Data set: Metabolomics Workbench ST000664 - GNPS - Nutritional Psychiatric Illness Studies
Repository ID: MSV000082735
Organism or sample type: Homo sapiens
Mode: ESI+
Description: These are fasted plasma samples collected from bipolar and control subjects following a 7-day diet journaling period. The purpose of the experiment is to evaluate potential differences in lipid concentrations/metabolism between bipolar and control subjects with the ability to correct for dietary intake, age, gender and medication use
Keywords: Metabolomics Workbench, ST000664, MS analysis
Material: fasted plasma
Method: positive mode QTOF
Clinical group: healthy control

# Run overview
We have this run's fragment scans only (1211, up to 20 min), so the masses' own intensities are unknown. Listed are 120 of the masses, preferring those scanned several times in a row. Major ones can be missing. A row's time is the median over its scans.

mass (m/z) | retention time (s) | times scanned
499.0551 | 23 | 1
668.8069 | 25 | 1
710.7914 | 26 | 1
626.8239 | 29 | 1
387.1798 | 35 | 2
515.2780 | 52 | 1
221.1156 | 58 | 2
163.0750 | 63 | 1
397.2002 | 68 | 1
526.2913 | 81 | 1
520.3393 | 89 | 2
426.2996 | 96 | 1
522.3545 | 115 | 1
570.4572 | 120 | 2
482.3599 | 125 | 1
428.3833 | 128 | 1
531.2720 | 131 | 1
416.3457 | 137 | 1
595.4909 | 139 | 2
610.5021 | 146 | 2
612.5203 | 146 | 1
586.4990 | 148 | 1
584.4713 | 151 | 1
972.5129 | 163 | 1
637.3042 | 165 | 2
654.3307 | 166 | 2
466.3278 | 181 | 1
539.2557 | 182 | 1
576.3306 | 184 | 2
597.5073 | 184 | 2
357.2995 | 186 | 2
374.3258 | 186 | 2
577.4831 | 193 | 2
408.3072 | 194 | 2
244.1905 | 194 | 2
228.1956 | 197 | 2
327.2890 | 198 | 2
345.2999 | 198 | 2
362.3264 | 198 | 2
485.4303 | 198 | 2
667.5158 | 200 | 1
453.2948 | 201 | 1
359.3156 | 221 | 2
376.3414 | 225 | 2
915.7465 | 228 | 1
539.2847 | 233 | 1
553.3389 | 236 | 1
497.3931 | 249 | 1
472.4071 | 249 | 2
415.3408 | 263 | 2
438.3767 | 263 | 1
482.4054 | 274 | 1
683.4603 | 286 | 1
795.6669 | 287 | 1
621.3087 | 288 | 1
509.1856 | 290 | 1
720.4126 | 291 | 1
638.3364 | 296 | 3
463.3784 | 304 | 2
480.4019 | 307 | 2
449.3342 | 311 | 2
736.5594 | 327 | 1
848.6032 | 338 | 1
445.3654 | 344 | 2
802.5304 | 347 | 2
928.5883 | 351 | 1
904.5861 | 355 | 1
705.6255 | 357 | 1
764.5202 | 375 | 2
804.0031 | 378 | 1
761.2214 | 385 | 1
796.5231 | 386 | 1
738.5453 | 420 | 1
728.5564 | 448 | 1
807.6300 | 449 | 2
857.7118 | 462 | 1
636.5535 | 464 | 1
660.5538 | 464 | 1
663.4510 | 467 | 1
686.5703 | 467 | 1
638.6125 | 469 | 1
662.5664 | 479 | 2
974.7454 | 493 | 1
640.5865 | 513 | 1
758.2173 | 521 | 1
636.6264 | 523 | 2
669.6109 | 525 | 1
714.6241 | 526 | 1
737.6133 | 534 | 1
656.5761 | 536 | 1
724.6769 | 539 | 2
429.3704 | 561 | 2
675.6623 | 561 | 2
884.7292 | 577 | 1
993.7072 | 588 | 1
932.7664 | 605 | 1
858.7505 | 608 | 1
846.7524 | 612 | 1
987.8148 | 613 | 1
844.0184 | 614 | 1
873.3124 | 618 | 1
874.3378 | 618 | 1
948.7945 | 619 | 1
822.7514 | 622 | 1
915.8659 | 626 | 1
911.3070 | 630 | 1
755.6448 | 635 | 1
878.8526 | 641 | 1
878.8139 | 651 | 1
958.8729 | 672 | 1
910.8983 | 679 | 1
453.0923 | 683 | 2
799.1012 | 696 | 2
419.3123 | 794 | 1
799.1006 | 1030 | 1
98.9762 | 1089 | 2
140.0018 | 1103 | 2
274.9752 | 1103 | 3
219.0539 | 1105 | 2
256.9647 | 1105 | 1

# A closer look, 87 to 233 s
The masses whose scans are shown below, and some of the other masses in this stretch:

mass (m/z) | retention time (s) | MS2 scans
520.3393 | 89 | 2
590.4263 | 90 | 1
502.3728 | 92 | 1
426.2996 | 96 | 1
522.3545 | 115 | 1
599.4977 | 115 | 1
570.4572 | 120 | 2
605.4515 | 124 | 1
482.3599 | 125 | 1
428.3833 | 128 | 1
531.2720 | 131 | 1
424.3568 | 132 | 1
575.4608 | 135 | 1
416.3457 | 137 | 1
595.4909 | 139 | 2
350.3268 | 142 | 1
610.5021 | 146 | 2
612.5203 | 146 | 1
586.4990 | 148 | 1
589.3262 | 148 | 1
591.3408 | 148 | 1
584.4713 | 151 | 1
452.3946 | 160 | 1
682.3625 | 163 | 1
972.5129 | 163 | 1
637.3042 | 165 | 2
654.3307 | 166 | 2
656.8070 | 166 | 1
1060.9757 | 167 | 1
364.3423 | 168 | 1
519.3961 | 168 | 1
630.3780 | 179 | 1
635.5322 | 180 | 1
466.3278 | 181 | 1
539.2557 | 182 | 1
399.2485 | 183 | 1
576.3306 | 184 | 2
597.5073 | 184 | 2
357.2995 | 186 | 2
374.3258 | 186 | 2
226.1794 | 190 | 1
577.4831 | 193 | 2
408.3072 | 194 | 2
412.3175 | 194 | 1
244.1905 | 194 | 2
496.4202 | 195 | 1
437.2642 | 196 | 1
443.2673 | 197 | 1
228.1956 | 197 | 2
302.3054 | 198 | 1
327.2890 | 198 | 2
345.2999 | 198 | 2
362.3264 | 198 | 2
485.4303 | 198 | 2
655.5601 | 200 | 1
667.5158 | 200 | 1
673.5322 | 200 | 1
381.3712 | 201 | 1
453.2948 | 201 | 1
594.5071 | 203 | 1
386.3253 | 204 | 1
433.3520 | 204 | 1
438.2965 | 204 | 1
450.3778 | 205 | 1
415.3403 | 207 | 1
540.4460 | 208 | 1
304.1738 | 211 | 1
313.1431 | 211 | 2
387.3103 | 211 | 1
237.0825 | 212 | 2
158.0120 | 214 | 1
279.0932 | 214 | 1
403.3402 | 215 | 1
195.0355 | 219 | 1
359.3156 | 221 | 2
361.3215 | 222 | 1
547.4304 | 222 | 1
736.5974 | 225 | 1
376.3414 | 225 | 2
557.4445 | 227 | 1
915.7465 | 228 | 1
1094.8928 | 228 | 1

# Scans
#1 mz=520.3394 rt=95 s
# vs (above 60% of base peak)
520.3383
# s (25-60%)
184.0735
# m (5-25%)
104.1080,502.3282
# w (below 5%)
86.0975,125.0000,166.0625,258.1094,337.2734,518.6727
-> Fragments are those of a lysophosphatidylcholine. Mass fits LPC 18:2, C26H50NO7P, as [M+H]+.
Peak formulas, by exact mass:
- 520.3383 = precursor
- 502.3282 = C26H49NO6P+ loss of H2O
- 184.0735 = C5H15NO4P+
- 125.0000 = C2H6O4P+
- 104.1080 = C5H14NO+
- 86.0975 = C5H12N+

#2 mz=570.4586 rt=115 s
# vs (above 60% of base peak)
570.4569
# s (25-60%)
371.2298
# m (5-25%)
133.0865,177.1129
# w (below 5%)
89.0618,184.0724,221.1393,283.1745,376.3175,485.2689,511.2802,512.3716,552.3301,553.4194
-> Likely formula C29H60O9 ([M+NH4]+, ion C29H64NO9+). Confidence 0.91.
Peak formulas, by exact mass:
- 570.4569 = precursor
- 371.2298 = C16H35O9+
- 177.1129 = C8H17O4+
- 133.0865 = C6H13O3+
Chance of each structure for C29H60O9 [M+NH4]+:
- CCCCCCCCCCCC(C)OCCOCCOCCOCCOCCOCCOCCOCCO 23%
- CCCCCCCCCCCCCOCCOCCOCCOCCOCCOCCOCCOCCO 6%
- CCCCCCC(CCCCCC)OCCOCCOCCOCCOCCOCCOCCOCCO (in silico) 3%
- none of these 68%

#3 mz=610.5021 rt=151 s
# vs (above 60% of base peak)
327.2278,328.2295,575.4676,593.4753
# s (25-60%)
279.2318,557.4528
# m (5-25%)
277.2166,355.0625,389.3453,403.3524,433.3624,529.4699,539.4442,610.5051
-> Composition C36H68NO6+; not identified further. Confidence 0.97.
Peak formulas, by exact mass:
- 610.5051 = precursor
- 593.4753 = C36H65O6+ loss of NH3
- 575.4676 = C36H63O5+ loss of H2O + NH3
- 539.4442 = C36H59O3+
- 389.3453 = C26H45O2+
- 328.2295 = C21H30NO2+
- 279.2318 = C18H31O2+
- 277.2166 = C18H29O2+

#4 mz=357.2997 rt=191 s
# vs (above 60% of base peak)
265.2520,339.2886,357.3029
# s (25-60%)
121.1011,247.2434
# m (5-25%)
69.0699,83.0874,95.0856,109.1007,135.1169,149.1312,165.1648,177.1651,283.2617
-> C21H40O4, seen as [M+H]+: MG 18:1. (monoacylglycerol).
Peak formulas, by exact mass:
- 357.3029 = precursor
- 339.2886 = C21H39O3+ loss of H2O
- 265.2520 = C18H33O+ loss of C3H8O3
- 247.2434 = C18H31+
- 177.1651 = C13H21+
- 165.1648 = C12H21+
- 135.1169 = C10H15+
- 121.1011 = C9H13+
- 109.1007 = C8H13+
- 95.0856 = C7H11+

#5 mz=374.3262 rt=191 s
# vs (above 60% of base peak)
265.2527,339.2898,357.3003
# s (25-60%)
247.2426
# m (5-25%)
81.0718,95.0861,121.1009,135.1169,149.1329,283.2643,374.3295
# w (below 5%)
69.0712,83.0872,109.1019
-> Comes out with scan 4, and the two masses fit one molecule, C21H40O4, as [M+H]+ there and [M+NH4]+ here. Lipid MG 18:1 (C21H40O4, [M+NH4]+); chains and positions are not fixed. Confidence 0.91.
Peak formulas, by exact mass:
- 374.3295 = precursor
- 357.3003 = C21H41O4+ loss of NH3
- 339.2898 = C21H39O3+ loss of H2O + NH3
- 283.2643 = C18H35O2+ loss of C3H9NO2
- 265.2527 = C18H33O+
- 247.2426 = C18H31+
- 149.1329 = C11H17+
- 135.1169 = C10H15+
- 121.1009 = C9H13+
- 95.0861 = C7H11+

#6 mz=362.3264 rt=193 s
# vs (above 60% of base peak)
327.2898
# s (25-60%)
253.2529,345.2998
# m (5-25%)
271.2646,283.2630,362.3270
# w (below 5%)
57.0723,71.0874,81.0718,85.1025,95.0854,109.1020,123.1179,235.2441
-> Probably MG 17:0, C20H40O4, as [M+NH4]+. Confidence 0.83.
Peak formulas, by exact mass:
- 362.3270 = precursor
- 345.2998 = C20H41O4+ loss of NH3
- 327.2898 = C20H39O3+ loss of H2O + NH3
- 283.2630 = C18H35O2+
- 271.2646 = C17H35O2+ loss of C3H9NO2
- 253.2529 = C17H33O+
- 95.0854 = C7H11+

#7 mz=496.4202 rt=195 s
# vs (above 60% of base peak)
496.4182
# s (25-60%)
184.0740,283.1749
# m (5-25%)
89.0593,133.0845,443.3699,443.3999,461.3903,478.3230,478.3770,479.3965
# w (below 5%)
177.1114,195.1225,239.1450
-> Mass differences fit NH3 to 479.3965. Small ions: 89.0593 C4H9O2+. No confident formula. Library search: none.

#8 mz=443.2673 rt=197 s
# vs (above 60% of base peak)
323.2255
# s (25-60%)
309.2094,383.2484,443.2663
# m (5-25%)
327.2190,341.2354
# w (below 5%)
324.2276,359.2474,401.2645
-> Mass differences fit C2H4O2 to 383.2484. Ranked ion formulas (unconfirmed): C29H35N2O2+ 0.40; C21H39N4O4S+ 0.17. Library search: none.

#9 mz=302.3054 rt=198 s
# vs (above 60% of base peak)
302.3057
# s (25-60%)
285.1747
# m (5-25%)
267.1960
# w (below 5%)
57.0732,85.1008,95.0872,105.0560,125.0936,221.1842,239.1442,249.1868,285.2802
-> Composition C18H40NO2+; not identified further. A better scan would help confirm this.

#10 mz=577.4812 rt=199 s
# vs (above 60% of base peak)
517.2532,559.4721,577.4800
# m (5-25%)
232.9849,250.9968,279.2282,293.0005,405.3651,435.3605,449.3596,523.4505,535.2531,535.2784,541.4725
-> Ion formula probably C36H65O5+. A better scan would help confirm this.

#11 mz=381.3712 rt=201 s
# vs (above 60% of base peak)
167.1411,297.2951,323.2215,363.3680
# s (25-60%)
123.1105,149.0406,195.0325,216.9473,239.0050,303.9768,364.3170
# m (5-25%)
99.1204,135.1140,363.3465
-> Ion formula probably C25H49O2+. A better scan would help confirm this.

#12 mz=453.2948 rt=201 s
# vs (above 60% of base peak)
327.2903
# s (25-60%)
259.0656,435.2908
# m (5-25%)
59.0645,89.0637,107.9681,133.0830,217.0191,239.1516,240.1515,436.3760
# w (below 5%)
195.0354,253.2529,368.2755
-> Likely formula C22H45O7P ([M+H]+, ion C22H46O7P+). A better scan would help confirm this. Confidence 0.73.
Peak formulas, by exact mass:
- 435.2908 = C22H44O6P+ loss of H2O
- 327.2903 = C20H39O3+
- 240.1515 = C17H20O+•
Chance of each structure for C22H45O7P [M+H]+:
- CCCCCCCCCCCCCCCCC(=O)OCC(O)COP(=O)(OC)OC (in silico) 11%
- none of these 89%

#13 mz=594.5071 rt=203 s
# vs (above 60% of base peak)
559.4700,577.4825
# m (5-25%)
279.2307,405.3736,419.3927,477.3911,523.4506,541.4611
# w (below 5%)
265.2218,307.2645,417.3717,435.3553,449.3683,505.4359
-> Likely formula C36H64O5 ([M+NH4]+, ion C36H68NO5+). Confidence 0.86.
Peak formulas, by exact mass:
- 577.4825 = C36H65O5+ loss of NH3
- 559.4700 = C36H63O4+ loss of H2O + NH3
- 541.4611 = C36H61O3+ loss of 2 H2O + NH3
- 523.4506 = C36H59O2+
- 405.3736 = C27H49O2+

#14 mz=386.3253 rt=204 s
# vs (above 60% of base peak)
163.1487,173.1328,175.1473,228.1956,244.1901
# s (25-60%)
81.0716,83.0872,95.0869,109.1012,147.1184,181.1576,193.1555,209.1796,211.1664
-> Small ions: 173.1328 C13H17+, 163.1487 C12H19+, 147.1184 C11H15+, 109.1012 C8H13+, 95.0869 C7H11+. No confident formula. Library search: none.

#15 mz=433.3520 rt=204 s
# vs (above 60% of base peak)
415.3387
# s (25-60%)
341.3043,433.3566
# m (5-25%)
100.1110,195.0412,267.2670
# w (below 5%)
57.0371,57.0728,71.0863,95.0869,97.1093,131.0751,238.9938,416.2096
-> Composition C24H49O6+; not identified further. This ion alone may not settle the call.

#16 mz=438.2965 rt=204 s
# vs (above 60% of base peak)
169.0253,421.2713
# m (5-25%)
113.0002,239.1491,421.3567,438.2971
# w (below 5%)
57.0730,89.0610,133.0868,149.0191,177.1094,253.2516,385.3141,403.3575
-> Ion formula probably C21H45NO6P+. The call may need more than this one scan. Confidence 0.58.
Peak formulas, by exact mass:
- 438.2971 = precursor
- 421.2713 = C21H42O6P+ loss of NH3
- 113.0002 = CH6O4P+

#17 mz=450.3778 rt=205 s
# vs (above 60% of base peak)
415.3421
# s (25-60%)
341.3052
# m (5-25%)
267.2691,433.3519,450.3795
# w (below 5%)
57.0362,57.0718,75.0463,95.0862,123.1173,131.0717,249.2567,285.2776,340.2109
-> [M+NH4]+ of C24H48O6; a weak lead is 3-(2,3-Dihydroxypropoxy)-2-hydroxypropyl stearate, CCCCCCCCCCCCCCCCCC(=O)OCC(O)COCC(O)CO or something close to it. Confidence 0.65. Class: Glycerolipids.
Peak formulas, by exact mass:
- 450.3795 = precursor
- 433.3519 = C24H49O6+ loss of NH3
- 415.3421 = C24H47O5+ loss of H2O + NH3
- 341.3052 = C21H41O3+

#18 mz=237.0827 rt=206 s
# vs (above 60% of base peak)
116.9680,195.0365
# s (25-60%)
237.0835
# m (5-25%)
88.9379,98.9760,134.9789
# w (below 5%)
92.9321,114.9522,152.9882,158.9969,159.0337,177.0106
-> Reads as inorganic or metal-containing ion. Confidence 0.93.

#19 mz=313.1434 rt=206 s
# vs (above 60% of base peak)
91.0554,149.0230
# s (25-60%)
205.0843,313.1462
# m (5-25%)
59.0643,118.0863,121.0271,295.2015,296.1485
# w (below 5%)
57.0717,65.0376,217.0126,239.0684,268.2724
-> [M+H]+ of C19H20O4; probably Benzyl butyl phthalate, CCCCOC(=O)c1ccccc1C(=O)OCc1ccccc1 or a near isomer. Confidence 0.77. Class: Benzene and substituted derivatives. A better scan would help confirm this.
Peak formulas, by exact mass:
- 313.1462 = precursor
- 149.0230 = C8H5O3+
- 91.0554 = C7H7+

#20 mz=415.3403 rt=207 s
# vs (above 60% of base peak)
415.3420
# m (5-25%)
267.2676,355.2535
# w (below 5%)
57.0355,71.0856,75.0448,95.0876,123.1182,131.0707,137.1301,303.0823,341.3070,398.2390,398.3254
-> Ion formula probably C24H47O5+. Confidence 0.55.
Peak formulas, by exact mass:
- 415.3420 = precursor
- 341.3070 = C21H41O3+ loss of C3H6O2
- 267.2676 = C18H35O+
- 131.0707 = C6H11O3+
- 123.1182 = C9H15+
- 75.0448 = C3H7O2+
- 71.0856 = C5H11+

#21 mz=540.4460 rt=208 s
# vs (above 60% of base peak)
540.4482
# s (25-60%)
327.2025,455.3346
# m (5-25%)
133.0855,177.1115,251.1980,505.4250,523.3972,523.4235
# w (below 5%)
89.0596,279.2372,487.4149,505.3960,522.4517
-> Likely formula C28H58O8 ([M+NH4]+, ion C28H62NO8+). A better scan would help confirm this. Confidence 0.70.
Peak formulas, by exact mass:
- 540.4482 = precursor
- 523.4235 = C28H59O8+ loss of NH3
- 327.2025 = C14H31O8+
Chance of each structure for C28H58O8 [M+NH4]+:
- CCCCCCCCCCCCCCOCCOCCOCCOCCOCCOCCOCCO 25%
- none of these 75%

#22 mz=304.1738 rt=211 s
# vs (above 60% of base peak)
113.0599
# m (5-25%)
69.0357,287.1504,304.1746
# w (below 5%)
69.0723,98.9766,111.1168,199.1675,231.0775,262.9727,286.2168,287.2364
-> Likely C=C(C)C(=O)OCCOCCOCCOC(=O)C(=C)C (C14H22O6, [M+NH4]+). Confidence 0.79. Class: Carboxylic acids and derivatives.
Peak formulas, by exact mass:
- 304.1746 = precursor
- 287.1504 = C14H23O6+ loss of NH3
- 113.0599 = C6H9O2+
Chance of each structure for C14H22O6 [M+NH4]+:
- C=C(C)C(=O)OCCOCCOCCOC(=O)C(=C)C 79%
- none of these 21%

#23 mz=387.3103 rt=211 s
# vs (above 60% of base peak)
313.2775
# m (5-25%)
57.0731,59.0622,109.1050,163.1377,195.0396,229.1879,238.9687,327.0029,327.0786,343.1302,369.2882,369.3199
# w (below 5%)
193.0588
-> Ion formula probably C22H43O5+. A better scan would help confirm this.

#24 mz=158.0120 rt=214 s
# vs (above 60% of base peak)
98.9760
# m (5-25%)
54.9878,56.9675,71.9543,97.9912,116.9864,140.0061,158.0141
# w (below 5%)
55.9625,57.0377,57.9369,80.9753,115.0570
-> Reads as inorganic or metal-containing ion. Confidence 0.80.

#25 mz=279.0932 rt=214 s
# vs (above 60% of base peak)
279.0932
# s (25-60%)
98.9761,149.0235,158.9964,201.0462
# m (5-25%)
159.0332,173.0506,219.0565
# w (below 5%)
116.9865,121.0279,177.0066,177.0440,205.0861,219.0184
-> [M+H]+ of C18H15OP: Triphenylphosphine oxide, O=P(c1ccccc1)(c1ccccc1)c1ccccc1, or an isomer much like it.

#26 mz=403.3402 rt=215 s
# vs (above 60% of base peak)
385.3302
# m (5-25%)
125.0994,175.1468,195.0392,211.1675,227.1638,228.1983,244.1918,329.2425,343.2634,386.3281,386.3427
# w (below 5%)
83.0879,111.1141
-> Ion formula probably C23H47O5+. Confidence 0.56.
Peak formulas, by exact mass:
- 385.3302 = C23H45O4+ loss of H2O

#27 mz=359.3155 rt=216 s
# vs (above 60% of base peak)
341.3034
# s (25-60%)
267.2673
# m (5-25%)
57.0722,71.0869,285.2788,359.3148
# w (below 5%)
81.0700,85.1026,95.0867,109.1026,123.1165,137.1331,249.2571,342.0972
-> Probably MG 18:0, C21H42O4, as [M+H]+.

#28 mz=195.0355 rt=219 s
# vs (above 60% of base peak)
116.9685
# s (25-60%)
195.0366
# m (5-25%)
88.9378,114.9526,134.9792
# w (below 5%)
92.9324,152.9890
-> Reads as inorganic or metal-containing ion. Confidence 0.80.

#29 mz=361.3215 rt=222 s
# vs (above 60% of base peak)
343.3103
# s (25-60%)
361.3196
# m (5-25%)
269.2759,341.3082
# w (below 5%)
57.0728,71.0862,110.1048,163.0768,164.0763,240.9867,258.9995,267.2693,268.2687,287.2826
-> Ion formula probably C21H43O4+. What was isolated is the M+2 isotope of that ion.

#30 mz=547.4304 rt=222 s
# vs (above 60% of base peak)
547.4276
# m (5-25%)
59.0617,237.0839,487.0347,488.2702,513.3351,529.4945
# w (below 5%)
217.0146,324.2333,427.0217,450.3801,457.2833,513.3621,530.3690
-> Small ions: 59.0617 C2H7N2+. No confident formula. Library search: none.

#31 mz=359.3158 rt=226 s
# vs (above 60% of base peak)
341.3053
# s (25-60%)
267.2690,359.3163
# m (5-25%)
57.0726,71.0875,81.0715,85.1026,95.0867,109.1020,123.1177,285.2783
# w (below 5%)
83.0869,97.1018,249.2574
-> Tentative: MG 18:0 (C21H42O4, [M+H]+). Branching and the place of the chain on the backbone are not determined. Compound class: monoacylglycerol.
Peak formulas, by exact mass:
- 359.3163 = precursor
- 341.3053 = C21H41O3+ loss of H2O
- 285.2783 = C18H37O2+ loss of C3H6O2
- 267.2690 = C18H35O+ loss of C3H8O3
- 249.2574 = C18H33+
- 123.1177 = C9H15+
- 109.1020 = C8H13+
- 97.1018 = C7H13+
- 95.0867 = C7H11+
- 85.1026 = C6H13+
- 83.0869 = C6H11+

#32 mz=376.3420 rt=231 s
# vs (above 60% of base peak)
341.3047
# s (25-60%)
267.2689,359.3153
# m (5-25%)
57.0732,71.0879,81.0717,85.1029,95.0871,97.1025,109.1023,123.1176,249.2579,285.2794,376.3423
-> This mass peaks at the same time as that of scan 27, and the two masses fit one molecule, C21H42O4, as [M+H]+ there and [M+NH4]+ here. That would make the ion C21H46NO4+.
Peak formulas, by exact mass:
- 376.3423 = precursor
- 359.3153 = C21H43O4+ loss of NH3
- 341.3047 = C21H41O3+ loss of H2O + NH3
- 285.2794 = C18H37O2+ loss of C3H9NO2
- 267.2689 = C18H35O+
- 249.2579 = C18H33+
- 123.1176 = C9H15+
- 109.1023 = C8H13+
- 97.1025 = C7H13+

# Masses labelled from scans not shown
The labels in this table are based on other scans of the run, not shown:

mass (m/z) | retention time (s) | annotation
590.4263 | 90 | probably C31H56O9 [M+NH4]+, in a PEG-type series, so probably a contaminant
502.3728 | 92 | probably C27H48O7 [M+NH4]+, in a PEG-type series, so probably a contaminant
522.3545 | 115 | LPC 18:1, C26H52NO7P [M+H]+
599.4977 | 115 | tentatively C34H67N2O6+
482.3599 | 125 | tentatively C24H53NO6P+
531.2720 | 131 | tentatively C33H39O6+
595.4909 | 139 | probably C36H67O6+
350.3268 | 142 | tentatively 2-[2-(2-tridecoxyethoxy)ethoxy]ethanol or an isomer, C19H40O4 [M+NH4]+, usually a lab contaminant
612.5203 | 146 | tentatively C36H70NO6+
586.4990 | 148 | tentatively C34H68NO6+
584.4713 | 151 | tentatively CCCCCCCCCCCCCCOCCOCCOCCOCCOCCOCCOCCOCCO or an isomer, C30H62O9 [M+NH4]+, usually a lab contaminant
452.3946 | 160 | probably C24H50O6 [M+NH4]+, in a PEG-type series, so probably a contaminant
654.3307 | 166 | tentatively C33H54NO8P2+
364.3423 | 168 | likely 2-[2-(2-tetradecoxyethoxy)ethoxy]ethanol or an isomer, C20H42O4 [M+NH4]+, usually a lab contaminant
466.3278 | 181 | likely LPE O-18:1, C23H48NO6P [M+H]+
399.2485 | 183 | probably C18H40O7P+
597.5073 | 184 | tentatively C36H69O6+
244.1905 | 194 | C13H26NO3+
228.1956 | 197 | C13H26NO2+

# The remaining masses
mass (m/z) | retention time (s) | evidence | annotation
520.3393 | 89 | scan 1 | LPC 18:2, C26H50NO7P [M+H]+
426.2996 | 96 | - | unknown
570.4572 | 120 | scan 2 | probably C29H60O9 [M+NH4]+
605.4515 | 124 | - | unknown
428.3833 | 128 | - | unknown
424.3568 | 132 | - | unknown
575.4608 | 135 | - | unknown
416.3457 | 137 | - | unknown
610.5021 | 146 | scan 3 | C36H68NO6+
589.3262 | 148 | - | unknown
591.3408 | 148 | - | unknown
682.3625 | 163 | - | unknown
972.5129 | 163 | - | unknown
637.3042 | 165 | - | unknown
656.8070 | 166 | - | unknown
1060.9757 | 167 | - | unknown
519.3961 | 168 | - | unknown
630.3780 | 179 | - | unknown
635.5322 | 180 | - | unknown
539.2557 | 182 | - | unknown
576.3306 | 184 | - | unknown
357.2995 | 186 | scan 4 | putatively MG 18:1, C21H40O4 [M+H]+
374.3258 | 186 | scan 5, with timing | probably [M+NH4]+ of the molecule that gives 357.2995 (putatively MG 18:1)
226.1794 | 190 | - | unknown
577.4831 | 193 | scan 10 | tentatively C36H65O5+
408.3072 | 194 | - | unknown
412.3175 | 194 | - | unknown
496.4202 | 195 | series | likely a PEG-type polymer or detergent, in a series 44.026 Da apart in neutral mass
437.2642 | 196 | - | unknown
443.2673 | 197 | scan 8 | unknown
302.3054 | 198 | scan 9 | probably C18H40NO2+
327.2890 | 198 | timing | probably [M+H-H2O]+ of the molecule that gives 362.3264 (likely MG 17:0)
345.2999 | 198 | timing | probably [M+H]+ of the molecule that gives 362.3264 (likely MG 17:0)
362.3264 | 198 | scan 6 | likely MG 17:0, C20H40O4 [M+NH4]+
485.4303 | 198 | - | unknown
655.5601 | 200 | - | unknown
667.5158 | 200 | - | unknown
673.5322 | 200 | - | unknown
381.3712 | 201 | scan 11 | tentatively C25H49O2+
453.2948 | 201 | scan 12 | probably C22H45O7P [M+H]+
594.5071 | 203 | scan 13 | probably C36H64O5 [M+NH4]+
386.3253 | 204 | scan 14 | unknown
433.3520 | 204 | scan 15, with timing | probably [M+H]+ of the molecule that gives 450.3778 (C24H48O6), usually a lab contaminant
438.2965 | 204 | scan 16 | tentatively C21H45NO6P+
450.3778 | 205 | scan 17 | tentatively 3-(2,3-Dihydroxypropoxy)-2-hydroxypropyl stearate or an isomer, C24H48O6 [M+NH4]+, usually a lab contaminant
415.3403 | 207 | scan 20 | tentatively C24H47O5+
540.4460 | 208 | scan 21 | probably C28H58O8 [M+NH4]+, in a PEG-type series, so probably a contaminant
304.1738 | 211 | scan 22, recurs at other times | likely C=C(C)C(=O)OCCOCCOCCOC(=O)C(=C)C, C14H22O6 [M+NH4]+, usually a lab contaminant (perhaps background, or a peak's tail)
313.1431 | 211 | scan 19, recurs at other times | likely Benzyl butyl phthalate or an isomer, C19H20O4 [M+H]+, usually a lab contaminant (perhaps background, or a peak's tail)
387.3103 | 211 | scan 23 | tentatively C22H43O5+
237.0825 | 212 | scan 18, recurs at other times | probably an inorganic or metal-containing ion (perhaps background, or a peak's tail)
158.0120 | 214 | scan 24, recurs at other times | probably an inorganic or metal-containing ion (perhaps background, or a peak's tail)
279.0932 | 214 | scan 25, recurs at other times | likely Triphenylphosphine oxide or an isomer, C18H15OP [M+H]+, usually a lab contaminant (perhaps background, or a peak's tail)
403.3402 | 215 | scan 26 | tentatively C23H47O5+
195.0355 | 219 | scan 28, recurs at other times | probably an inorganic or metal-containing ion (perhaps background, or a peak's tail)
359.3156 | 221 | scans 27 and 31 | likely MG 18:0, C21H42O4 [M+H]+
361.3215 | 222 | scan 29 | perhaps an isotope peak of C21H43O4+
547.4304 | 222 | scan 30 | unknown
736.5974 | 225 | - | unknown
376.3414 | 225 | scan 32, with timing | probably [M+NH4]+ of the molecule that gives 359.3156 (likely MG 18:0)
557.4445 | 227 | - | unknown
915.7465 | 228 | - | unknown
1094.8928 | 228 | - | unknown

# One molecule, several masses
- At 186 s, 2 masses probably come from one molecule, putatively MG 18:1 (C21H40O4): 357.2995 [M+H]+ and 374.3258 [M+NH4]+.
- At 198 s, 3 masses probably come from one molecule, likely MG 17:0 (C20H40O4): 362.3264 [M+NH4]+, 345.2999 [M+H]+ and 327.2890 [M+H-H2O]+.
- At 205 s, 2 masses probably come from one molecule, tentatively 3-(2,3-Dihydroxypropoxy)-2-hydroxypropyl stearate or an isomer (C24H48O6), usually a lab contaminant: 450.3778 [M+NH4]+ and 433.3520 [M+H]+.
- At 221 s, 2 masses probably come from one molecule, likely MG 18:0 (C21H42O4): 359.3156 [M+H]+ and 376.3414 [M+NH4]+.